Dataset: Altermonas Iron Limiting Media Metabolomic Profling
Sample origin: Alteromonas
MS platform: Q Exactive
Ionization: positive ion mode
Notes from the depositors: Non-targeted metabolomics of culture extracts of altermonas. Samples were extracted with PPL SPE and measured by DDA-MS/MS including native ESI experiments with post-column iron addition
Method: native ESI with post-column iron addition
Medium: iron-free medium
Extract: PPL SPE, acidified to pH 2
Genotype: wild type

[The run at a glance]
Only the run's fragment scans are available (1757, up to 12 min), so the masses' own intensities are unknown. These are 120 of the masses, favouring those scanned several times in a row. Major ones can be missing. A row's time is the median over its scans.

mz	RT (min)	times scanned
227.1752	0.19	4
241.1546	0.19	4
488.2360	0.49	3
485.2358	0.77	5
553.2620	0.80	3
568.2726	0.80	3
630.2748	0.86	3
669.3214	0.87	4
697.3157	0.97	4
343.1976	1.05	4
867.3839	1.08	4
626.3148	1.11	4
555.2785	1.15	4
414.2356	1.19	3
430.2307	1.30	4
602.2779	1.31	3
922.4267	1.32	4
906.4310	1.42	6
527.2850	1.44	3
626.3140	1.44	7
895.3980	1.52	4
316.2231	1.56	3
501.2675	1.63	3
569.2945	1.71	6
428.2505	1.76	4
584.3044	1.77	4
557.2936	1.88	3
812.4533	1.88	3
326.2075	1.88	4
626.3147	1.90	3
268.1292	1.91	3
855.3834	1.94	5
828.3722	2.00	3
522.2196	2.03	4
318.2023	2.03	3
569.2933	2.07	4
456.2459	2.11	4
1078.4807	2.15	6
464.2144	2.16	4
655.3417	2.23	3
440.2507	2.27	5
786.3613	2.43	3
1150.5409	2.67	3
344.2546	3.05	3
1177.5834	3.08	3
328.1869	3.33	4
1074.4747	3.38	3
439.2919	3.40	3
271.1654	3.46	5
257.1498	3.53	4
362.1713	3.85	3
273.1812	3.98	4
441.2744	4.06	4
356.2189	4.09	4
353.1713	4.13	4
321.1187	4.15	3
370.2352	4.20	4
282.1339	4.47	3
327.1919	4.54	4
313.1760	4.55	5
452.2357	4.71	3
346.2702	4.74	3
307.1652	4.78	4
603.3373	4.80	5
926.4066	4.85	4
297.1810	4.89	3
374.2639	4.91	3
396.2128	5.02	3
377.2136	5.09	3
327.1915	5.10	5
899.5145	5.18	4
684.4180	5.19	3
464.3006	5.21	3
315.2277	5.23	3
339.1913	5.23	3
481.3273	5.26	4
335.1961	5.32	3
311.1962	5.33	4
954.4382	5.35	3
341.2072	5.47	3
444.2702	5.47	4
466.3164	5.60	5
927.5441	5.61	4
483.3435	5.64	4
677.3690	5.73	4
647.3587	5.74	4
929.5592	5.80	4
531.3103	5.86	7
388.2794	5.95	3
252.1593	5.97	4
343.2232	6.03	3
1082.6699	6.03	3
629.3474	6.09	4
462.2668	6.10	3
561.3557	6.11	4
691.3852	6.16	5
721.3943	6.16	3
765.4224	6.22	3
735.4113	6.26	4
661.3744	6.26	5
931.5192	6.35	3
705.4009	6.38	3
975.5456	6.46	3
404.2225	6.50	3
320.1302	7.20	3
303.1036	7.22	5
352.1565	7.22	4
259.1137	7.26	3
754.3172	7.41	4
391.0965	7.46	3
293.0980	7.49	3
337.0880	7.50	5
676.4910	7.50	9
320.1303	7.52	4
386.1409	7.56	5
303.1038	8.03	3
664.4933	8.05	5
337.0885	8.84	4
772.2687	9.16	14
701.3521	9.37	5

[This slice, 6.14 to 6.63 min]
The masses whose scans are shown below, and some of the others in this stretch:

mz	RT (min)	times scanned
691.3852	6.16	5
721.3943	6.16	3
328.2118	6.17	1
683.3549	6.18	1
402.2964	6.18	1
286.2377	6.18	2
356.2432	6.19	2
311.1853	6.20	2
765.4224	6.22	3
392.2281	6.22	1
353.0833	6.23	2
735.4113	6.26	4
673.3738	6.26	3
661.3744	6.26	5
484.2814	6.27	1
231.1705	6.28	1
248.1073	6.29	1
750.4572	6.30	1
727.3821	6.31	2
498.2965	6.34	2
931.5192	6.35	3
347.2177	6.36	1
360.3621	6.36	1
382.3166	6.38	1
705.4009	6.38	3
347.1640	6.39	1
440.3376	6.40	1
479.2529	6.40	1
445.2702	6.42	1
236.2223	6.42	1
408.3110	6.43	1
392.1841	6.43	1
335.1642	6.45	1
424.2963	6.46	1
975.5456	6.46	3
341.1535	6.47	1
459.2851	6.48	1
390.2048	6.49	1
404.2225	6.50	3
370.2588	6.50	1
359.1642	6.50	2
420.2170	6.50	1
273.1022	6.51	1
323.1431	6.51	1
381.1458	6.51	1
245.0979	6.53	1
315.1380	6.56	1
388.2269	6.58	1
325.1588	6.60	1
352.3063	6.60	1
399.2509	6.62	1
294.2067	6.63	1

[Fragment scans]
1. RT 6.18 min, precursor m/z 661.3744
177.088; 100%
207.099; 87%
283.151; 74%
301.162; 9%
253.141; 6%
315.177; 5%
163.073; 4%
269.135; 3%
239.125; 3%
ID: Formula candidates: C31H58NaO13+ 0.21. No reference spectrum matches.

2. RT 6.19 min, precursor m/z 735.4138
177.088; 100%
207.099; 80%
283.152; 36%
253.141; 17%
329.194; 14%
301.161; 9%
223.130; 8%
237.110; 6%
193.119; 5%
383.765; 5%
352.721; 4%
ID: Formula candidates: C34H64NaO15+ 0.16. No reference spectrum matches.

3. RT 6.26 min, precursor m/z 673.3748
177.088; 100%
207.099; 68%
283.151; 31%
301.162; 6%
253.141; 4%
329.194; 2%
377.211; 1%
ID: Formula candidates: C36H58NaO8S+ 0.18. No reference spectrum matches.

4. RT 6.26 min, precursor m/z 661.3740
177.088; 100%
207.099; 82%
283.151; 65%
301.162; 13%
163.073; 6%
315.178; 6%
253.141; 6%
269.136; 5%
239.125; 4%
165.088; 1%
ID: Formula candidates: C38H54NaO8+ 0.12. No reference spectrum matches.

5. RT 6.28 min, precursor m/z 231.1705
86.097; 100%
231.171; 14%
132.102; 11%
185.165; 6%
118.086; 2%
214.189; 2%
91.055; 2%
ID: [M+H]+ of C11H22N2O3; a weak lead is H-Ile-Val-OH, CCC(C)C(N)C(=O)NC(C(=O)O)C(C)C or something close to it. (p = 0.56). Class: Carboxylic acids and derivatives.
Annotated peaks: 231.171: C11H23N2O3+ precursor; 185.165: C10H21N2O+; 132.102: C6H14NO2+; 86.097: C5H12N+
Ranked candidates for C11H22N2O3 [M+H]+: 0.26 H-Ile-Val-OH, CCC(C)C(N)C(=O)NC(C(=O)O)C(C)C; 0.06 Leucylvaline, CC(C)CC(N)C(=O)NC(C(=O)O)C(C)C; 0.68 something else

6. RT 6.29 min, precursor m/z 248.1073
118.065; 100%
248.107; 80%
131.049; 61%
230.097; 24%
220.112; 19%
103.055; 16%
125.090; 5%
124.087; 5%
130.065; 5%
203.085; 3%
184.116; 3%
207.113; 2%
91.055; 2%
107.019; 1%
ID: Likely formula C17H13NO ([M+H]+, ion C17H14NO+). (p = 0.94).
Annotated peaks: 248.107: C17H14NO+ precursor; 230.097: C17H12N+; 220.112: C16H14N+; 131.049: C9H7O+; 130.065: C9H8N+; 118.065: C8H8N+; 103.055: C8H7+
Ranked candidates for C17H13NO [M+H]+: 0.07 2-(1H-indol-3-yl)-2,3-dihydroinden-1-one, O=C1c2ccccc2CC1c1c[nH]c2ccccc12; 0.03 C#Cc1ccccc1NC(=O)C=Cc1ccccc1 (in silico); 0.90 something else

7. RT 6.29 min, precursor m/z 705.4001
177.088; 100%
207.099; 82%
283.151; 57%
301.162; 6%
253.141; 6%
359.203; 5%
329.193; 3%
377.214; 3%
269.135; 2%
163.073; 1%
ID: Formula candidates: C40H58NaO9+ 0.12. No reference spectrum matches.

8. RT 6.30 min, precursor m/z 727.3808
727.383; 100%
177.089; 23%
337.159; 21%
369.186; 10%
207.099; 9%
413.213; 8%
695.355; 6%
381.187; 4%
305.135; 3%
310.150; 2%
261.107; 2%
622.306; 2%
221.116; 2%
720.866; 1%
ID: Ion formula probably C27H52N12NaO10+. (p = 0.52).
Annotated peaks: 727.383: C27H52N12NaO10+ precursor; 695.355: C26H48N12NaO9+
Ranked candidates for C27H52N12O10 [M+Na]+: 0.46 COCN(COC)c1nc(N(COC)COC)nc(N(COC)CN(COC)c2nc(N(COC)COC)nc(N(COC)COC)n2)n1; 0.54 something else

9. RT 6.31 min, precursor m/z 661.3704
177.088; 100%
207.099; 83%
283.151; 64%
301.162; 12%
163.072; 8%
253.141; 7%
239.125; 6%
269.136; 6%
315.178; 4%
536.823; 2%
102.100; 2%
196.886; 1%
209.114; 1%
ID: Formula candidates: C38H54NaO8+ 0.25. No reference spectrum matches.

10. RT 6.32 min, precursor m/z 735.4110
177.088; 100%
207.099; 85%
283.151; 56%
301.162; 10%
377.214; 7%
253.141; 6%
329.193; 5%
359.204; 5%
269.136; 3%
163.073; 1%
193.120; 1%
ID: Formula candidates: C41H60NaO10+ 0.11. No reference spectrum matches.

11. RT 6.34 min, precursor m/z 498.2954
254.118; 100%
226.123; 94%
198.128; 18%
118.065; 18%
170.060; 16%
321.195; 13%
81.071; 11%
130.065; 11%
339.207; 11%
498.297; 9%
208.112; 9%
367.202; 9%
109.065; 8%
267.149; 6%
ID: Composition C28H40N3O5+; not identified further. (p = 0.99).
Annotated peaks: 498.297: C28H40N3O5+ precursor; 367.202: C22H27N2O3+; 339.207: C21H27N2O2+; 321.195: C21H25N2O+; 267.149: C17H19N2O+; 254.118: C16H16NO2+; 226.123: C15H16NO+; 208.112: C15H14N+; 198.128: C14H16N+; 170.060: C11H8NO+; 130.065: C9H8N+; 118.065: C8H8N+; 109.065: C7H9O+; 81.071: C6H9+

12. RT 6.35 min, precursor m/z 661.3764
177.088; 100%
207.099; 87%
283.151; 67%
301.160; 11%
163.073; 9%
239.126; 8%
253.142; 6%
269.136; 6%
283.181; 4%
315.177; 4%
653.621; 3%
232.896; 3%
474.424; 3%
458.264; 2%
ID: Formula: undetermined. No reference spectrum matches.

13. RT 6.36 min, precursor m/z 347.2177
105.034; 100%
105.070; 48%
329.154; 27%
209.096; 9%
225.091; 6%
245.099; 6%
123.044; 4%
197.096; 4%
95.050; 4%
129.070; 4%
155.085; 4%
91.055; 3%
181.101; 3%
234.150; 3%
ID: By mass alone: 105.070 C8H9+. Formula candidates: C16H31N2O6+ 0.16. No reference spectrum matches.

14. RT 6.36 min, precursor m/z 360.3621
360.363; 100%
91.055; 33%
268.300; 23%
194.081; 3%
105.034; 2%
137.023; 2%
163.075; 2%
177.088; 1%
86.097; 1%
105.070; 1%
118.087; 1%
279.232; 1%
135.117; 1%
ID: Cetalkonium, CCCCCCCCCCCCCCCC[N+](C)(C)Cc1ccccc1 or a close isomer (C25H46N, [M]+). (p = 0.92).
Annotated peaks: 360.363: C25H46N+ precursor; 268.300: C18H38N+; 91.055: C7H7+

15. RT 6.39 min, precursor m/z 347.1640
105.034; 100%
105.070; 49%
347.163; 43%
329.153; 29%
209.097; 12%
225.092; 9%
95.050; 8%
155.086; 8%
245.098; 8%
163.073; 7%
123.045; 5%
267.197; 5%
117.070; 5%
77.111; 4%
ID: Composition C23H23O3+; not identified further. (p = 0.99).
Annotated peaks: 347.163: C23H23O3+ precursor; 329.153: C23H21O2+; 225.092: C15H13O2+; 209.097: C15H13O+; 155.086: C12H11+; 123.045: C7H7O2+; 117.070: C9H9+; 105.070: C8H9+; 105.034: C7H5O+; 95.050: C6H7O+

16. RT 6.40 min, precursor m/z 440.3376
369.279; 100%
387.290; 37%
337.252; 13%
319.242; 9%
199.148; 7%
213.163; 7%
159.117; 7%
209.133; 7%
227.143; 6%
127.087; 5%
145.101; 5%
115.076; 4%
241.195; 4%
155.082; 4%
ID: Formula C25H42O5, ion [M+NH4]+. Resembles Cholic Acid, Methyl Ester (COC(=O)CCC(C)C1CCC2C3C(O)CC4CC(O)CCC4(C)C3CC(O)C12C) but not peak for peak; possibly an isomer.
Annotated peaks: 387.290: C25H39O3+; 369.279: C25H37O2+; 337.252: C24H33O+; 241.195: C18H25+; 213.163: C16H21+; 209.133: C16H17+; 199.148: C15H19+; 159.117: C12H15+; 115.076: C6H11O2+

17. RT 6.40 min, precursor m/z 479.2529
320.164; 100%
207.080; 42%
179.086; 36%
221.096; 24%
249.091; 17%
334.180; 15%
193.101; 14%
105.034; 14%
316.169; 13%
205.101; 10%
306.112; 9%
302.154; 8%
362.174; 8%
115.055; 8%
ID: Ion formula probably C28H35N2O5+. (p = 0.76).
Annotated peaks: 362.174: C23H24NO3+; 334.180: C22H24NO2+; 320.164: C21H22NO2+; 316.169: C22H22NO+; 306.112: C19H16NO3+; 302.154: C21H20NO+; 249.091: C17H13O2+; 221.096: C16H13O+; 207.080: C15H11O+; 205.101: C16H13+; 193.101: C15H13+; 179.086: C14H11+; 115.055: C9H7+; 105.034: C7H5O+

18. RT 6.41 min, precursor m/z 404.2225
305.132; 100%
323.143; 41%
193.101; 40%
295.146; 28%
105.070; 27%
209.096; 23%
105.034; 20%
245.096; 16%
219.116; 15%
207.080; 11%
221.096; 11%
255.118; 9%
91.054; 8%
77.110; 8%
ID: Ion formula probably C26H30NO3+. (p = 0.79).
Annotated peaks: 323.143: C24H19O+; 305.132: C24H17+; 245.096: C18H13O+; 221.096: C16H13O+; 219.116: C17H15+; 209.096: C15H13O+; 207.080: C15H11O+; 193.101: C15H13+; 105.070: C8H9+; 105.034: C7H5O+; 91.054: C7H7+

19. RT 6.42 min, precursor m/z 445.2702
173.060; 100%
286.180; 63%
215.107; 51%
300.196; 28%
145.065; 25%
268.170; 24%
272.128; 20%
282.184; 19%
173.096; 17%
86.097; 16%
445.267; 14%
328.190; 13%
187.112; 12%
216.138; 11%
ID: Composition C25H37N2O5+; not identified further. (p = 0.92).
Annotated peaks: 445.267: C25H37N2O5+ precursor; 328.190: C20H26NO3+; 300.196: C19H26NO2+; 286.180: C18H24NO2+; 282.184: C19H24NO+; 272.128: C16H18NO3+; 268.170: C18H22NO+; 216.138: C14H18NO+; 215.107: C14H15O2+; 187.112: C13H15O+; 173.096: C12H13O+; 173.060: C11H9O2+; 145.065: C10H9O+; 86.097: C5H12N+

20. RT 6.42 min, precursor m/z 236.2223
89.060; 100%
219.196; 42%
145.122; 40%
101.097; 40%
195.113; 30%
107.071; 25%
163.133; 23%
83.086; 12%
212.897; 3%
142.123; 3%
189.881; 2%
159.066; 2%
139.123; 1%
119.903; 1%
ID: [M+NH4]+ of C12H26O3, probably 1-[2-(2-butoxyethoxy)ethoxy]butane, CCCCOCCOCCOCCCC. (p = 0.80).
Annotated peaks: 219.196: C12H27O3+; 163.133: C8H19O3+; 107.071: C4H11O3+; 101.097: C6H13O+; 83.086: C6H11+
Ranked candidates for C12H26O3 [M+NH4]+: 0.80 1-[2-(2-butoxyethoxy)ethoxy]butane, CCCCOCCOCCOCCCC; 0.20 something else

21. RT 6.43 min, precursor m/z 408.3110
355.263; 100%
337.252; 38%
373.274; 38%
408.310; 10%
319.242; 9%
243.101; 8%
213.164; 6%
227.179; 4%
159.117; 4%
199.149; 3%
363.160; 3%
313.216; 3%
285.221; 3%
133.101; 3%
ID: Likely formula C24H38O4 ([M+NH4]+, ion C24H42NO4+). (p = 0.93).
Annotated peaks: 408.310: C24H42NO4+ precursor; 373.274: C24H37O3+; 355.263: C24H35O2+; 337.252: C24H33O+; 319.242: C24H31+; 213.164: C16H21+
Ranked candidates for C24H38O4 [M+NH4]+: 0.28 12alpha-hydroxy-3-oxo-5beta-cholan-24-oate, CC(CCC(=O)O)C1CCC2C3CCC4CC(=O)CCC4(C)C3CC(O)C12C; 0.21 7alpha-hydroxy-3-oxo-5beta-cholan-24-oate, CC(CCC(=O)O)C1CCC2C3C(O)CC4CC(=O)CCC4(C)C3CCC12C; 0.03 CC(CCC(=O)O)C1CCC2C3CC(=O)C4CC(O)CCC4(C)C3CCC12C; 0.48 something else

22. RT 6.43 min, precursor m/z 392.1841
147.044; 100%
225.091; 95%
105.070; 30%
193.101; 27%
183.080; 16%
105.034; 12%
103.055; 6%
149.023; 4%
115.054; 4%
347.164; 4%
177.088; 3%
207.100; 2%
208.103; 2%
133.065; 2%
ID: By mass alone: 105.070 C8H9+, 103.055 C8H7+. Formula candidates: C24H26NO4+ 0.12. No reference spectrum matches.

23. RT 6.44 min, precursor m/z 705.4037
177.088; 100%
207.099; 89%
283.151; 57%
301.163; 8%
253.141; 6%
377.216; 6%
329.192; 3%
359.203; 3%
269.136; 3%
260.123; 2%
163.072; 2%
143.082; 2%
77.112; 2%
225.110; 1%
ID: Formula candidates: C33H62NaO14+ 0.17. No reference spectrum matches.

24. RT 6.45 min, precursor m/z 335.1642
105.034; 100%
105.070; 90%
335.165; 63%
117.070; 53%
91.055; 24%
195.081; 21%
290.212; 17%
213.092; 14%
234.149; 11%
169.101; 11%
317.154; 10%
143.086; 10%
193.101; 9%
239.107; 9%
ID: Composition C22H23O3+; not identified further. (p = 1.00).
Annotated peaks: 335.165: C22H23O3+ precursor; 317.154: C22H21O2+; 239.107: C16H15O2+; 213.092: C14H13O2+; 195.081: C14H11O+; 193.101: C15H13+; 169.101: C13H13+; 143.086: C11H11+; 117.070: C9H9+; 105.070: C8H9+; 105.034: C7H5O+; 91.055: C7H7+

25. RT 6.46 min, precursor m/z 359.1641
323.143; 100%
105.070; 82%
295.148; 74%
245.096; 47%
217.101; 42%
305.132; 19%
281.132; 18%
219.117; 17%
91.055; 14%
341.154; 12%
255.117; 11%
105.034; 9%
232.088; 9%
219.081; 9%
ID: Likely formula C24H22O3 ([M+H]+, ion C24H23O3+). (p = 0.96).
Annotated peaks: 341.154: C24H21O2+; 323.143: C24H19O+; 305.132: C24H17+; 295.148: C23H19+; 281.132: C22H17+; 255.117: C20H15+; 245.096: C18H13O+; 219.117: C17H15+; 219.081: C16H11O+; 217.101: C17H13+; 105.070: C8H9+; 105.034: C7H5O+; 91.055: C7H7+

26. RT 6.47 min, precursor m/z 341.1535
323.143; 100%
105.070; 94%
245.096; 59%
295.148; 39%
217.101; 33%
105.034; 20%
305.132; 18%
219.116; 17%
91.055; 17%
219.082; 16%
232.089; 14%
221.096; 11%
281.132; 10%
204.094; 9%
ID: Appears at about the same time as scan 25, and together they fit one molecule, C24H22O3, as [M+H]+ there and [M+H-H2O]+ here. That would make the ion C24H21O2+.
Annotated peaks: 323.143: C24H19O+; 305.132: C24H17+; 295.148: C23H19+; 281.132: C22H17+; 245.096: C18H13O+; 232.089: C17H12O+•; 221.096: C16H13O+; 219.116: C17H15+; 217.101: C17H13+; 105.070: C8H9+; 105.034: C7H5O+; 91.055: C7H7+

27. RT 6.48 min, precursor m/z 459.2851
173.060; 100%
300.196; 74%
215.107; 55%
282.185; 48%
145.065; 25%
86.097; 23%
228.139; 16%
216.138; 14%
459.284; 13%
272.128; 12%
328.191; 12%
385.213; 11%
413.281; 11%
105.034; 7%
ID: Composition C26H39N2O5+; not identified further. (p = 0.97).
Annotated peaks: 459.284: C26H39N2O5+ precursor; 413.281: C25H37N2O3+; 385.213: C22H29N2O4+; 328.191: C20H26NO3+; 300.196: C19H26NO2+; 282.185: C19H24NO+; 272.128: C16H18NO3+; 228.139: C15H18NO+; 216.138: C14H18NO+; 215.107: C14H15O2+; 173.060: C11H9O2+; 145.065: C10H9O+; 105.034: C7H5O+; 86.097: C5H12N+

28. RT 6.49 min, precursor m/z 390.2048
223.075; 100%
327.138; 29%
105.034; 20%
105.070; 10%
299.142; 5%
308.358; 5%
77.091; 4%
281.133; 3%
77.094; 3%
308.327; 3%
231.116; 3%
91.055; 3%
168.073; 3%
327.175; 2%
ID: By mass alone: 105.070 C8H9+. Formula candidates: C17H32N3O5S+ 0.12; C25H28NO3+ 0.10. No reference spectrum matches.

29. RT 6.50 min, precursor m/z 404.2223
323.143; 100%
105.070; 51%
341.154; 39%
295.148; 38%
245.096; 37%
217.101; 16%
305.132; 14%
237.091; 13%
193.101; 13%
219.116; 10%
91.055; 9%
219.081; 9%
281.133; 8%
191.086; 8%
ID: Likely formula C26H26O3 ([M+NH4]+, ion C26H30NO3+). (p = 0.93).
Annotated peaks: 341.154: C24H21O2+; 323.143: C24H19O+; 305.132: C24H17+; 295.148: C23H19+; 245.096: C18H13O+; 237.091: C16H13O2+; 219.116: C17H15+; 219.081: C16H11O+; 217.101: C17H13+; 193.101: C15H13+; 191.086: C15H11+; 105.070: C8H9+; 91.055: C7H7+

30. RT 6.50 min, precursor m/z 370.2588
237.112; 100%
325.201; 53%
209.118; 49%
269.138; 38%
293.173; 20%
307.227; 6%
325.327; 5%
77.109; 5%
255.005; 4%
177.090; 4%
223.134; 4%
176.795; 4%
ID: Ion formula probably C20H36NO5+. (p = 0.60).
Annotated peaks: 325.201: C18H29O5+; 307.227: C19H31O3+; 293.173: C17H25O4+; 269.138: C14H21O5+; 209.118: C12H17O3+; 177.090: C11H13O2+

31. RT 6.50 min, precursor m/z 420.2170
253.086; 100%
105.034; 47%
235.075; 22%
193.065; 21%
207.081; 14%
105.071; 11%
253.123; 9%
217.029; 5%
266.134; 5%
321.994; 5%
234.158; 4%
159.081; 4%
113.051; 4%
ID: Ion formula probably C26H30NO4+. (p = 0.58).
Annotated peaks: 253.123: C17H17O2+; 253.086: C16H13O3+; 235.075: C16H11O2+; 207.081: C15H11O+; 193.065: C14H9O+; 159.081: C11H11O+; 105.071: C8H9+; 105.034: C7H5O+

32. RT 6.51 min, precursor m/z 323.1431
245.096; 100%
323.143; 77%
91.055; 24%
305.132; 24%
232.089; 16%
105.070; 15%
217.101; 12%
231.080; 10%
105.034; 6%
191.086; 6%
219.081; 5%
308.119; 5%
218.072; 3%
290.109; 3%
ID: Elutes with scan 25, and together they fit one molecule, C24H22O3, as [M+H]+ there and [M+H-2H2O]+ here. So this ion is probably C24H19O+.
Annotated peaks: 323.143: C24H19O+ precursor; 305.132: C24H17+; 245.096: C18H13O+; 232.089: C17H12O+•; 231.080: C17H11O+; 219.081: C16H11O+; 217.101: C17H13+; 191.086: C15H11+; 105.070: C8H9+; 105.034: C7H5O+; 91.055: C7H7+

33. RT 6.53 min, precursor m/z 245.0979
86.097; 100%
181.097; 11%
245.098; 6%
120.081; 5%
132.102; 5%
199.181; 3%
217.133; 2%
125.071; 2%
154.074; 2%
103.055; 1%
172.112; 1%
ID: By mass alone: 86.097 C5H12N+. Commonly read as 86.097 (leucine or isoleucine immonium), though other structures fit. Formula candidates: C6H17N2O8+ 0.09. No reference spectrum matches.

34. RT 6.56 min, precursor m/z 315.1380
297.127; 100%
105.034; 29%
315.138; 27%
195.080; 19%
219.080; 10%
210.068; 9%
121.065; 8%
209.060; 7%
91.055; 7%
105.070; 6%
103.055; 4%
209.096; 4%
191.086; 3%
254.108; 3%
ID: Likely formula C22H18O2 ([M+H]+, ion C22H19O2+). (p = 0.75).
Annotated peaks: 315.138: C22H19O2+ precursor; 297.127: C22H17O+; 219.080: C16H11O+; 209.060: C14H9O2+; 195.080: C14H11O+; 121.065: C8H9O+; 105.070: C8H9+; 105.034: C7H5O+; 103.055: C8H7+; 91.055: C7H7+

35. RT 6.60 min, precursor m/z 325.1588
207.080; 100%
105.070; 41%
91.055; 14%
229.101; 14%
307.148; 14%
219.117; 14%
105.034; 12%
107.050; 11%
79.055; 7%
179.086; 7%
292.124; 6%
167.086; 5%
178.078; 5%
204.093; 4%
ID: Composition C24H21O+; not identified further. (p = 0.96).
Annotated peaks: 307.148: C24H19+; 229.101: C18H13+; 219.117: C17H15+; 207.080: C15H11O+; 179.086: C14H11+; 167.086: C13H11+; 107.050: C7H7O+; 105.070: C8H9+; 105.034: C7H5O+; 91.055: C7H7+; 79.055: C6H7+

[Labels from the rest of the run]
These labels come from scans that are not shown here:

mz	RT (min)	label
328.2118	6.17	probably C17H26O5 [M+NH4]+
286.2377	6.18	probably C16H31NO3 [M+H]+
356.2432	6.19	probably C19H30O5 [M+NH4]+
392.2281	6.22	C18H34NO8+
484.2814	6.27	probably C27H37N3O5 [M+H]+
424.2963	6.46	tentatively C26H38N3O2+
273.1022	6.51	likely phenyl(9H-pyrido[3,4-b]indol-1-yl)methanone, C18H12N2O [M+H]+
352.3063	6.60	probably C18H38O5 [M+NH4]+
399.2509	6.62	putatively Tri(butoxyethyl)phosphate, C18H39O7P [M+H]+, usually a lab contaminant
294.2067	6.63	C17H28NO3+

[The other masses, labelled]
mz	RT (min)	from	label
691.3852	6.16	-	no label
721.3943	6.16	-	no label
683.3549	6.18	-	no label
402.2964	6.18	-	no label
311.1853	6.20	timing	probably [M+H]+ of the molecule that gives 328.2118 (C17H26O5)
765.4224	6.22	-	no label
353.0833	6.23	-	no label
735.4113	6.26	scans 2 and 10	no label
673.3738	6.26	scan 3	no label
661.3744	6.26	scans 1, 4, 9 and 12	no label
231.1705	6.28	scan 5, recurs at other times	tentatively H-Ile-Val-OH or an isomer, C11H22N2O3 [M+H]+ (perhaps background, or a peak's tail)
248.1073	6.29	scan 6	probably C17H13NO [M+H]+
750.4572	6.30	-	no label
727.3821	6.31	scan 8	tentatively C27H52N12NaO10+
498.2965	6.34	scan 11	C28H40N3O5+
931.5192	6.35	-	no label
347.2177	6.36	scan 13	no label
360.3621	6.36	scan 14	Cetalkonium or an isomer, C25H46N [M]+, usually a lab contaminant
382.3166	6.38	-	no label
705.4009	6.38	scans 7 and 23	no label
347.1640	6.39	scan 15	C23H23O3+
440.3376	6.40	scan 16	tentatively Cholic Acid, Methyl Ester or an isomer, C25H42O5 [M+NH4]+
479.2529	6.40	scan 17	tentatively C28H35N2O5+
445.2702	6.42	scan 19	C25H37N2O5+
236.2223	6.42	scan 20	likely 1-[2-(2-butoxyethoxy)ethoxy]butane, C12H26O3 [M+NH4]+, usually a lab contaminant
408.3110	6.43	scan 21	probably C24H38O4 [M+NH4]+
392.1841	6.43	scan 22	no label
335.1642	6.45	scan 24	C22H23O3+
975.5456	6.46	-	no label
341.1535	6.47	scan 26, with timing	probably [M+H-H2O]+ of the molecule that gives 359.1642 (C24H22O3)
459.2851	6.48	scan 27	C26H39N2O5+
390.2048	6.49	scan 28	no label
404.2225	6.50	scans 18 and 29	probably C26H26O3 [M+NH4]+
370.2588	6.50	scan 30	tentatively C20H36NO5+
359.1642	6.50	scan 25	probably C24H22O3 [M+H]+
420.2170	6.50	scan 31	tentatively C26H30NO4+
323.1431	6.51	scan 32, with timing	probably [M+H-2H2O]+ of the molecule that gives 359.1642 (C24H22O3)
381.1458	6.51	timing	probably [M+Na]+ of the molecule that gives 359.1642 (C24H22O3)
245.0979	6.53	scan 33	no label
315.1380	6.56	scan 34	probably C22H18O2 [M+H]+
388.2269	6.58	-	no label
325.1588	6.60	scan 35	C24H21O+

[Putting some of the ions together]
- At 6.17 min, 2 masses probably come from one molecule, C17H26O5: 328.2118 [M+NH4]+ and 311.1853 [M+H]+.
- At 6.50 min, 4 masses probably come from one molecule, C24H22O3: 359.1642 [M+H]+, 381.1458 [M+Na]+, 341.1535 [M+H-H2O]+ and 323.1431 [M+H-2H2O]+.